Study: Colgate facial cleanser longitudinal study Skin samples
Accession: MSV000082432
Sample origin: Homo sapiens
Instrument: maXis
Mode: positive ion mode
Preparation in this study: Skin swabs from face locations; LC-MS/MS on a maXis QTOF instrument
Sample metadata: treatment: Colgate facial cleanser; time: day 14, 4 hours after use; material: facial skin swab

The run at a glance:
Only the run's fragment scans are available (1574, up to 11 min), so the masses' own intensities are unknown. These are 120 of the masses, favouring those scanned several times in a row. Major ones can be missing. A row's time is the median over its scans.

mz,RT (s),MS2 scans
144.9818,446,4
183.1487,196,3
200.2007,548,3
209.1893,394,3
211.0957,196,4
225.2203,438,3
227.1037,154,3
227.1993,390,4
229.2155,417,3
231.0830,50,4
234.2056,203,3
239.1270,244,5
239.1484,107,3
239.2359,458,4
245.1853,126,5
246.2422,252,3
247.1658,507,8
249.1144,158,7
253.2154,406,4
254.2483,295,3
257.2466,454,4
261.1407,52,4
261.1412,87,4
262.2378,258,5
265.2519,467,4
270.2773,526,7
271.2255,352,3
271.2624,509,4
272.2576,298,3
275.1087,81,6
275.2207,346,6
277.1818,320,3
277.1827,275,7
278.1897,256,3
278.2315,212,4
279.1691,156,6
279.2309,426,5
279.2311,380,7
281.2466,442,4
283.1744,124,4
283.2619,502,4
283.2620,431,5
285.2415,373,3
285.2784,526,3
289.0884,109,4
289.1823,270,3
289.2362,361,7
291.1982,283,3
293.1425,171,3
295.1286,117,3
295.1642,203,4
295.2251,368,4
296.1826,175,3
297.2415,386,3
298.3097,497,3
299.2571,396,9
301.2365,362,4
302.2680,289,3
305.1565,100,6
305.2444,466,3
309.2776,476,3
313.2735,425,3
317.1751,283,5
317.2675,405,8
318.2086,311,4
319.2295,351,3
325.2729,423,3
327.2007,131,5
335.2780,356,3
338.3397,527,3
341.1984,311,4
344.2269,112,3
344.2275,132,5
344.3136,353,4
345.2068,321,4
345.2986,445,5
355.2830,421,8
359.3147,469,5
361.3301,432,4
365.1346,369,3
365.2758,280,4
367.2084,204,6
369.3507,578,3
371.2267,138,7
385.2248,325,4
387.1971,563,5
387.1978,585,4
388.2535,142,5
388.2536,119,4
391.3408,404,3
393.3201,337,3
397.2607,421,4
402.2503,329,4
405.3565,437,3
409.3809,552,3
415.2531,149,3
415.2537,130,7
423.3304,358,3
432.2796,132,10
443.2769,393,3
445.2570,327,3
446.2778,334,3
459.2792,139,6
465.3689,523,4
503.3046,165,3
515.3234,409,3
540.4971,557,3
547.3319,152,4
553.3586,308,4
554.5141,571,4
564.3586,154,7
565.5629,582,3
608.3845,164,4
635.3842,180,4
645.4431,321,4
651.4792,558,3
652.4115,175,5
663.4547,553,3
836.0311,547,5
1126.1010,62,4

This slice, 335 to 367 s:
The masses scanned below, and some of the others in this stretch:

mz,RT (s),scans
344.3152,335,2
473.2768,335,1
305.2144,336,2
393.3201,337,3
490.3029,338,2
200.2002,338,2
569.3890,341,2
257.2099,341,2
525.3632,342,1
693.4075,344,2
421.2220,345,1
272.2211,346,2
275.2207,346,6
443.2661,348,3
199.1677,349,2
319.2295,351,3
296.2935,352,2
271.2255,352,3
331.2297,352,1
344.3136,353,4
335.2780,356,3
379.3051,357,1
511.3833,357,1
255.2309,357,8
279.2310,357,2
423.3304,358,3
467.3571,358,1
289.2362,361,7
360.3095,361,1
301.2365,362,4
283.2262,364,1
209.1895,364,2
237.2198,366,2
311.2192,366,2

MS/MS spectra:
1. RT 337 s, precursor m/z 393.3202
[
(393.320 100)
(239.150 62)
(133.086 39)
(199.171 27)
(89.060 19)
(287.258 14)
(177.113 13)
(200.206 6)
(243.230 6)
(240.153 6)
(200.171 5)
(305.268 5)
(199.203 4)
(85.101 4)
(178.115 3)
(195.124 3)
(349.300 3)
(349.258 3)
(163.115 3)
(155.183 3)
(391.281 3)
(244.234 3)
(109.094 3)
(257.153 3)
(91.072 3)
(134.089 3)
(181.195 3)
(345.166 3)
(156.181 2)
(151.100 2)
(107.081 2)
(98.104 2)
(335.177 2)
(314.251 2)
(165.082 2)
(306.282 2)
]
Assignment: C21H45O6+; most likely C21H44O6 as [M+H]+. No structure assigned. (p = 0.95). Class: Organooxygen compounds.
Possible structures for C21H44O6 [M+H]+ (probability):
  2-[2-[2-[2-(2-undecoxyethoxy)ethoxy]ethoxy]ethoxy]ethanol, CCCCCCCCCCCOCCOCCOCCOCCOCCO (0.36)
  CCCCCCCC(C)CCOCCOCCOCCOCCOCCO (0.03)
  not listed (0.61)
Peak assignments:
  393.320: C21H45O6+ precursor
  349.258: C18H37O6+ loss of C3H8
  305.268: C17H37O4+ loss of C4H8O2
  287.258: C17H35O3+
  243.230: C15H31O2+
  239.150: C10H23O6+
  195.124: C8H19O5+
  181.195: C13H25+
  85.101: C6H13+

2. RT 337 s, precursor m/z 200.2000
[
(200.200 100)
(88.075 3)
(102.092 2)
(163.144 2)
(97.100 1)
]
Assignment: C12H26NO+; most likely C12H25NO as [M+H]+. No structure assigned. (p = 0.97).
Possible structures for C12H25NO [M+H]+ (probability):
  Dodecanamide, CCCCCCCCCCCC(N)=O (0.41)
  not listed (0.59)
Peak assignments:
  200.200: C12H26NO+ precursor
  102.092: C5H12NO+ loss of C7H14
  97.100: C7H13+
  88.075: C4H10NO+

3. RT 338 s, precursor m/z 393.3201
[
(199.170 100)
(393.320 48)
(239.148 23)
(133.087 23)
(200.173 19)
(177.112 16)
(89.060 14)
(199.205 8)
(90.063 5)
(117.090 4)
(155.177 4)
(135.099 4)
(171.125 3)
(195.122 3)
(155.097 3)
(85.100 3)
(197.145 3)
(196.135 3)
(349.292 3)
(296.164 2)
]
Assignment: C21H45O6+; most likely C21H44O6 as [M+H]+. No structure assigned. (p = 0.92). Class: Organooxygen compounds.
Possible structures for C21H44O6 [M+H]+ (probability):
  2-[2-[2-[2-(2-undecoxyethoxy)ethoxy]ethoxy]ethoxy]ethanol, CCCCCCCCCCCOCCOCCOCCOCCOCCO (0.35)
  CCCCCCC(C)CCCOCCOCCOCCOCCOCCO (0.03)
  CCCCCCCC(C)CCOCCOCCOCCOCCOCCO (0.03)
  not listed (0.59)
Peak assignments:
  393.320: C21H45O6+ precursor
  239.148: C10H23O6+
  199.205: C13H27O+
  199.170: C12H23O2+
  117.090: C6H13O2+

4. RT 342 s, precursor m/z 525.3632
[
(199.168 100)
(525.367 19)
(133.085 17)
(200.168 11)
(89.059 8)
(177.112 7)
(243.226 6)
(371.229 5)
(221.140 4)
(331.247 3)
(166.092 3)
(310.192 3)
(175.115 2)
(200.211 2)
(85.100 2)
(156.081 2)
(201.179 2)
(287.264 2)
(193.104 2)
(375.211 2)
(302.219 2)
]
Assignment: C26H53O10+; most likely C26H52O10 as [M+H]+. No structure assigned. (p = 0.94). Class: Fatty Acyls.
Possible structures for C26H52O10 [M+H]+ (probability):
  CCCCCCCCCC(=O)OCCOCCOCCOCCOCCOCCOCCOCCO (0.46)
  not listed (0.54)
Peak assignments:
  525.367: C26H53O10+ precursor
  371.229: C16H35O9+
  199.168: C12H23O2+
  177.112: C8H17O4+
  133.085: C6H13O3+
  89.059: C4H9O2+

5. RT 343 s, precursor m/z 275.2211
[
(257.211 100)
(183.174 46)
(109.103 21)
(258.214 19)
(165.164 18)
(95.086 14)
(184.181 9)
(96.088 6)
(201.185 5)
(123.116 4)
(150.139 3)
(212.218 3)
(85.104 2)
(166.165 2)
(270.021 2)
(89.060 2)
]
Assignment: Lipid MG 12:0 (C15H30O4, [M+H]+); chains and positions are not fixed. (p = 0.91).
Peak assignments:
  257.211: C15H29O3+ loss of H2O
  201.185: C12H25O2+ loss of C3H6O2
  183.174: C12H23O+ loss of C3H8O3
  165.164: C12H21+
  123.116: C9H15+
  95.086: C7H11+

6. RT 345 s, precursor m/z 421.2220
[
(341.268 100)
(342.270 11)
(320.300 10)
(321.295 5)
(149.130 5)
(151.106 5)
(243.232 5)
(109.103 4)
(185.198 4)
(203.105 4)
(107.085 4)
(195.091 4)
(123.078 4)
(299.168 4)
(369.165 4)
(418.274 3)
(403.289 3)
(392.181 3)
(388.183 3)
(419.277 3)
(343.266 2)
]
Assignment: C18H38NaO7S+; most likely C18H38O7S as [M+Na]+. No structure assigned. (p = 0.94). Class: Organic sulfuric acids and derivatives.
Possible structures for C18H38O7S [M+Na]+ (probability):
  2-[2-(2-dodecoxyethoxy)ethoxy]ethyl hydrogen sulfate, CCCCCCCCCCCCOCCOCCOCCOS(=O)(=O)O (0.46)
  not listed (0.54)
Peak assignments:
  341.268: C18H38NaO4+ loss of SO3
  243.232: C15H31O2+
  107.085: C8H11+

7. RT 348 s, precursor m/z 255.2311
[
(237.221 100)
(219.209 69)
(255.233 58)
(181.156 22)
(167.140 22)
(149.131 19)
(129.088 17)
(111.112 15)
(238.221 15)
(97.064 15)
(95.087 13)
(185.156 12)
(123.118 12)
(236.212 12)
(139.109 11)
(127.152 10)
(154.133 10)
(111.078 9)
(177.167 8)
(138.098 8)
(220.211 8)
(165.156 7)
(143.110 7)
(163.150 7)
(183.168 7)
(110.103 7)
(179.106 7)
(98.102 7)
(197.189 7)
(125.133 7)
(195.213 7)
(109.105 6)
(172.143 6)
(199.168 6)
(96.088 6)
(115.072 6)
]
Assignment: Ion formula C16H31O2+; adduct and structure open. (p = 1.00).
Peak assignments:
  255.233: C16H31O2+ precursor
  237.221: C16H29O+ loss of H2O
  219.209: C16H27+ loss of 2 H2O
  199.168: C12H23O2+ loss of C4H8
  197.189: C13H25O+ loss of C3H6O
  125.133: C9H17+
  97.064: C6H9O+
  95.087: C7H11+

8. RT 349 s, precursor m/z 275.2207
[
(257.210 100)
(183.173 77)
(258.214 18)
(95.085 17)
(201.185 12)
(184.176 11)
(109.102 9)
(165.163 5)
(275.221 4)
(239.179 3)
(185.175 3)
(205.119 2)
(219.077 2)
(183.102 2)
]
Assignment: Lipid MG 12:0 (C15H30O4, [M+H]+); chains and positions are not fixed. (p = 0.92).
Peak assignments:
  275.221: C15H31O4+ precursor
  257.210: C15H29O3+ loss of H2O
  201.185: C12H25O2+ loss of C3H6O2
  183.173: C12H23O+ loss of C3H8O3
  165.163: C12H21+
  109.102: C8H13+
  95.085: C7H11+

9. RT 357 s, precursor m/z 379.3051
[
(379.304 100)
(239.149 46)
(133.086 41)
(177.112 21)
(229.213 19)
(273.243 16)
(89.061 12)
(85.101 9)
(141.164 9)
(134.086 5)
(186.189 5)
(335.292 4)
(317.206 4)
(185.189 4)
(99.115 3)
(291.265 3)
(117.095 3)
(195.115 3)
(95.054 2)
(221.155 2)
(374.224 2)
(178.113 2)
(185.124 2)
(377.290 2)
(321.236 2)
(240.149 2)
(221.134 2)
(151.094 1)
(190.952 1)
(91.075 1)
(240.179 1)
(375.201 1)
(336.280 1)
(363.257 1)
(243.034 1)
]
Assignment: C20H43O6+; most likely C20H42O6 as [M+H]+. No structure assigned. (p = 0.96). Class: Organooxygen compounds.
Possible structures for C20H42O6 [M+H]+ (probability):
  2-[2-[2-[2-(2-decoxyethoxy)ethoxy]ethoxy]ethoxy]ethanol, CCCCCCCCCCOCCOCCOCCOCCOCCO (0.35)
  CCCCCCC(C)CCOCCOCCOCCOCCOCCO (0.04)
  not listed (0.61)
Peak assignments:
  379.304: C20H43O6+ precursor
  273.243: C16H33O3+
  239.149: C10H23O6+
  185.189: C12H25O+
  177.112: C8H17O4+
  141.164: C10H21+
  133.086: C6H13O3+
  89.061: C4H9O2+
  85.101: C6H13+

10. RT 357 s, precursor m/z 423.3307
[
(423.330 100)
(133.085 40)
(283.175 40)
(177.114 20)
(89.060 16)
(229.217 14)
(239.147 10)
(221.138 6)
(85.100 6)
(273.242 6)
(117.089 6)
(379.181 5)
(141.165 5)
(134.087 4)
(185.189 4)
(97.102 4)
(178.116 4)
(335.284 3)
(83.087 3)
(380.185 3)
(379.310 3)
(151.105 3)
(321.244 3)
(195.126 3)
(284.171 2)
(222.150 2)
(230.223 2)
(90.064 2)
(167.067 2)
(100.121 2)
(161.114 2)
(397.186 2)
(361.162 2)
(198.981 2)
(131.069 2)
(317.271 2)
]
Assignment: C22H47O7+; most likely C22H46O7 as [M+H]+. No structure assigned. (p = 0.95). Class: Organooxygen compounds.
Possible structures for C22H46O7 [M+H]+ (probability):
  CCCCCCCCCCOCCOCCOCCOCCOCCOCCO (0.47)
  CC(C)CCCCCCCOCCOCCOCCOCCOCCOCCO (0.04)
  CCCCCC(CCC)COCCOCCOCCOCCOCCOCCO (0.04)
  not listed (0.45)
Peak assignments:
  423.330: C22H47O7+ precursor
  321.244: C20H33O3+
  283.175: C12H27O7+
  273.242: C16H33O3+
  239.147: C10H23O6+
  229.217: C14H29O2+
  221.138: C10H21O5+
  185.189: C12H25O+
  133.085: C6H13O3+
  117.089: C6H13O2+
  89.060: C4H9O2+
  85.100: C6H13+

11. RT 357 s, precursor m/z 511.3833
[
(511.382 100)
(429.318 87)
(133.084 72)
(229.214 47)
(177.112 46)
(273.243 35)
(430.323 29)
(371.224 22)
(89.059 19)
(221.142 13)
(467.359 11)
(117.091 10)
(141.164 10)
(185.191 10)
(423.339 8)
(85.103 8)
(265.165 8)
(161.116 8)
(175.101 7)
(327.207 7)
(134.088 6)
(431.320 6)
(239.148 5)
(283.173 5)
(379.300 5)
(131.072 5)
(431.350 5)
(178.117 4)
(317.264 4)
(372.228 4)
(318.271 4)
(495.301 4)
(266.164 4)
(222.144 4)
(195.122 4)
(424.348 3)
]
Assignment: C26H55O9+; most likely C26H54O9 as [M+H]+. No structure assigned. (p = 0.93). Class: Organooxygen compounds.
Possible structures for C26H54O9 [M+H]+ (probability):
  CCCCCCCCCCOCCOCCOCCOCCOCCOCCOCCOCCO (0.48)
  CC(C)CCCCCCCOCCOCCOCCOCCOCCOCCOCCOCCO (0.05)
  CCCCCCC(CCC)OCCOCCOCCOCCOCCOCCOCCOCCO (0.03)
  not listed (0.44)
Peak assignments:
  511.382: C26H55O9+ precursor
  467.359: C24H51O8+ loss of C2H4O
  429.318: C24H45O6+
  371.224: C16H35O9+
  283.173: C12H27O7+
  273.243: C16H33O3+
  265.165: C12H25O6+
  239.148: C10H23O6+
  195.122: C8H19O5+
  185.191: C12H25O+
  177.112: C8H17O4+
  161.116: C8H17O3+
  141.164: C10H21+
  133.084: C6H13O3+
  117.091: C6H13O2+
  89.059: C4H9O2+

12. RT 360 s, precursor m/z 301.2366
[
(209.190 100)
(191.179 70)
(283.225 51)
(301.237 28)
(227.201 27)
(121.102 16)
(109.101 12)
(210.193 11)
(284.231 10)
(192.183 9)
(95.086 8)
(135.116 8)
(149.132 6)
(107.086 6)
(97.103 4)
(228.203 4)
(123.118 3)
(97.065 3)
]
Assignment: Ion formula C17H33O4+; adduct and structure open. (p = 1.00). Class: Glycerolipids.
Peak assignments:
  301.237: C17H33O4+ precursor
  283.225: C17H31O3+ loss of H2O
  227.201: C14H27O2+ loss of C3H6O2
  209.190: C14H25O+ loss of C3H8O3
  191.179: C14H23+
  149.132: C11H17+
  135.116: C10H15+
  121.102: C9H13+
  109.101: C8H13+
  107.086: C8H11+
  95.086: C7H11+

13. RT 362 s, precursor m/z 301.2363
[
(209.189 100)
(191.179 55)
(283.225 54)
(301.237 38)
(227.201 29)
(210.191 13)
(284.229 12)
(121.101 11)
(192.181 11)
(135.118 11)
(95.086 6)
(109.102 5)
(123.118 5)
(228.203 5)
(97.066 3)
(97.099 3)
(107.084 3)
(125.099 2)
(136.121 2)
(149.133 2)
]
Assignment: Ion formula C17H33O4+; adduct and structure open. (p = 1.00). Class: Glycerolipids.
Peak assignments:
  301.237: C17H33O4+ precursor
  283.225: C17H31O3+ loss of H2O
  227.201: C14H27O2+ loss of C3H6O2
  209.189: C14H25O+ loss of C3H8O3
  191.179: C14H23+
  121.101: C9H13+
  109.102: C8H13+
  95.086: C7H11+

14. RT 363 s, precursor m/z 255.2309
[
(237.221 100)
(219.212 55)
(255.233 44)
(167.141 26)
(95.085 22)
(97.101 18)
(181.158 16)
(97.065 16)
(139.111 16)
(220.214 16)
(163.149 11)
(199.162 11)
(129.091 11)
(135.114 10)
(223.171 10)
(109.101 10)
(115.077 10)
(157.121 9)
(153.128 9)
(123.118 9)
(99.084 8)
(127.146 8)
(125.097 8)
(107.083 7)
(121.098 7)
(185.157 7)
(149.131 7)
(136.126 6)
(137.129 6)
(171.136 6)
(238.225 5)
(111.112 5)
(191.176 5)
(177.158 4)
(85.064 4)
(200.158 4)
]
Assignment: Ion formula C16H31O2+; adduct and structure open. (p = 1.00).
Peak assignments:
  255.233: C16H31O2+ precursor
  237.221: C16H29O+ loss of H2O
  219.212: C16H27+ loss of 2 H2O
  181.158: C12H21O+ loss of C4H10O
  167.141: C11H19O+ loss of C5H12O
  153.128: C10H17O+
  139.111: C9H15O+
  129.091: C7H13O2+
  125.097: C8H13O+
  109.101: C8H13+
  97.101: C7H13+
  97.065: C6H9O+
  95.085: C7H11+
  85.064: C5H9O+

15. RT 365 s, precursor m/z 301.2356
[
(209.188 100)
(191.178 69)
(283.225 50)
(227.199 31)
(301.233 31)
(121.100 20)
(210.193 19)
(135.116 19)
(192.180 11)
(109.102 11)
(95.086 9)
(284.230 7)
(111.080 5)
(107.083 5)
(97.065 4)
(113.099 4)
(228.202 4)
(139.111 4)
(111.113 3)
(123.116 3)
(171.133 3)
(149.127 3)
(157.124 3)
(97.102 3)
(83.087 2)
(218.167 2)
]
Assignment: Ion formula C17H33O4+; adduct and structure open. (p = 1.00). Class: Glycerolipids.
Peak assignments:
  301.233: C17H33O4+ precursor
  283.225: C17H31O3+ loss of H2O
  227.199: C14H27O2+ loss of C3H6O2
  209.188: C14H25O+ loss of C3H8O3
  191.178: C14H23+
  135.116: C10H15+
  121.100: C9H13+
  111.080: C7H11O+
  109.102: C8H13+
  97.065: C6H9O+
  95.086: C7H11+

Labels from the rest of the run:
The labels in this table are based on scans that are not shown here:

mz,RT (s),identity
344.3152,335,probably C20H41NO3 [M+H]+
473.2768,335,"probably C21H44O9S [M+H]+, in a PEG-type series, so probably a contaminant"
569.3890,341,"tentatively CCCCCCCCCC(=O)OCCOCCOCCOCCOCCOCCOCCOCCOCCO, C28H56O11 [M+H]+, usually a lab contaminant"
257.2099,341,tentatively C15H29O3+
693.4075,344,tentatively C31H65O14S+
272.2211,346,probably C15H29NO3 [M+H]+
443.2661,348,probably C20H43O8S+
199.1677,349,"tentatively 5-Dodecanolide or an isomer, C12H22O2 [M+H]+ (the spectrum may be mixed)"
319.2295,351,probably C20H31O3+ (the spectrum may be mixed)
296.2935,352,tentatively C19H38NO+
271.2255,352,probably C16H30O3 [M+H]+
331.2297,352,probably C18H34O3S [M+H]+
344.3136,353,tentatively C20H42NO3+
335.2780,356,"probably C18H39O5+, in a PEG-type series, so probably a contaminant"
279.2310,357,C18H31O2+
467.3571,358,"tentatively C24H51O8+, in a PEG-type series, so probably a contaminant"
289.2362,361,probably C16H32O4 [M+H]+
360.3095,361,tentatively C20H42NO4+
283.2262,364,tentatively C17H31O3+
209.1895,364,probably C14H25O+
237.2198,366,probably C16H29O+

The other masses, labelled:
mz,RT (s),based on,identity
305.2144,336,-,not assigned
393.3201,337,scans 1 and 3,probably C21H44O6 [M+H]+
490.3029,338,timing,"probably [M+NH4]+ of the molecule that gives 473.2768 (C21H44O9S), in a PEG-type series, so probably a contaminant"
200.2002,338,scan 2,probably C12H25NO [M+H]+
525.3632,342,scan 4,probably C26H52O10 [M+H]+
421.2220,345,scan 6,probably C18H38O7S [M+Na]+
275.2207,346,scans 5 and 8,"MG 12:0, C15H30O4 [M+H]+"
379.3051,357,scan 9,"probably C20H42O6 [M+H]+, in a PEG-type series, so probably a contaminant"
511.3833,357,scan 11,"probably C26H54O9 [M+H]+, in a PEG-type series, so probably a contaminant"
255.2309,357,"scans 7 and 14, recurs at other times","C16H31O2+ (perhaps background, or a peak's tail)"
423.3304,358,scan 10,"probably C22H46O7 [M+H]+, in a PEG-type series, so probably a contaminant"
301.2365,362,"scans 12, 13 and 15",C17H33O4+
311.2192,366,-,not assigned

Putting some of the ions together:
- At 335 s, 2 masses probably come from one molecule, C21H44O9S, in a PEG-type series, so probably a contaminant: 473.2768 [M+H]+ and 490.3029 [M+NH4]+.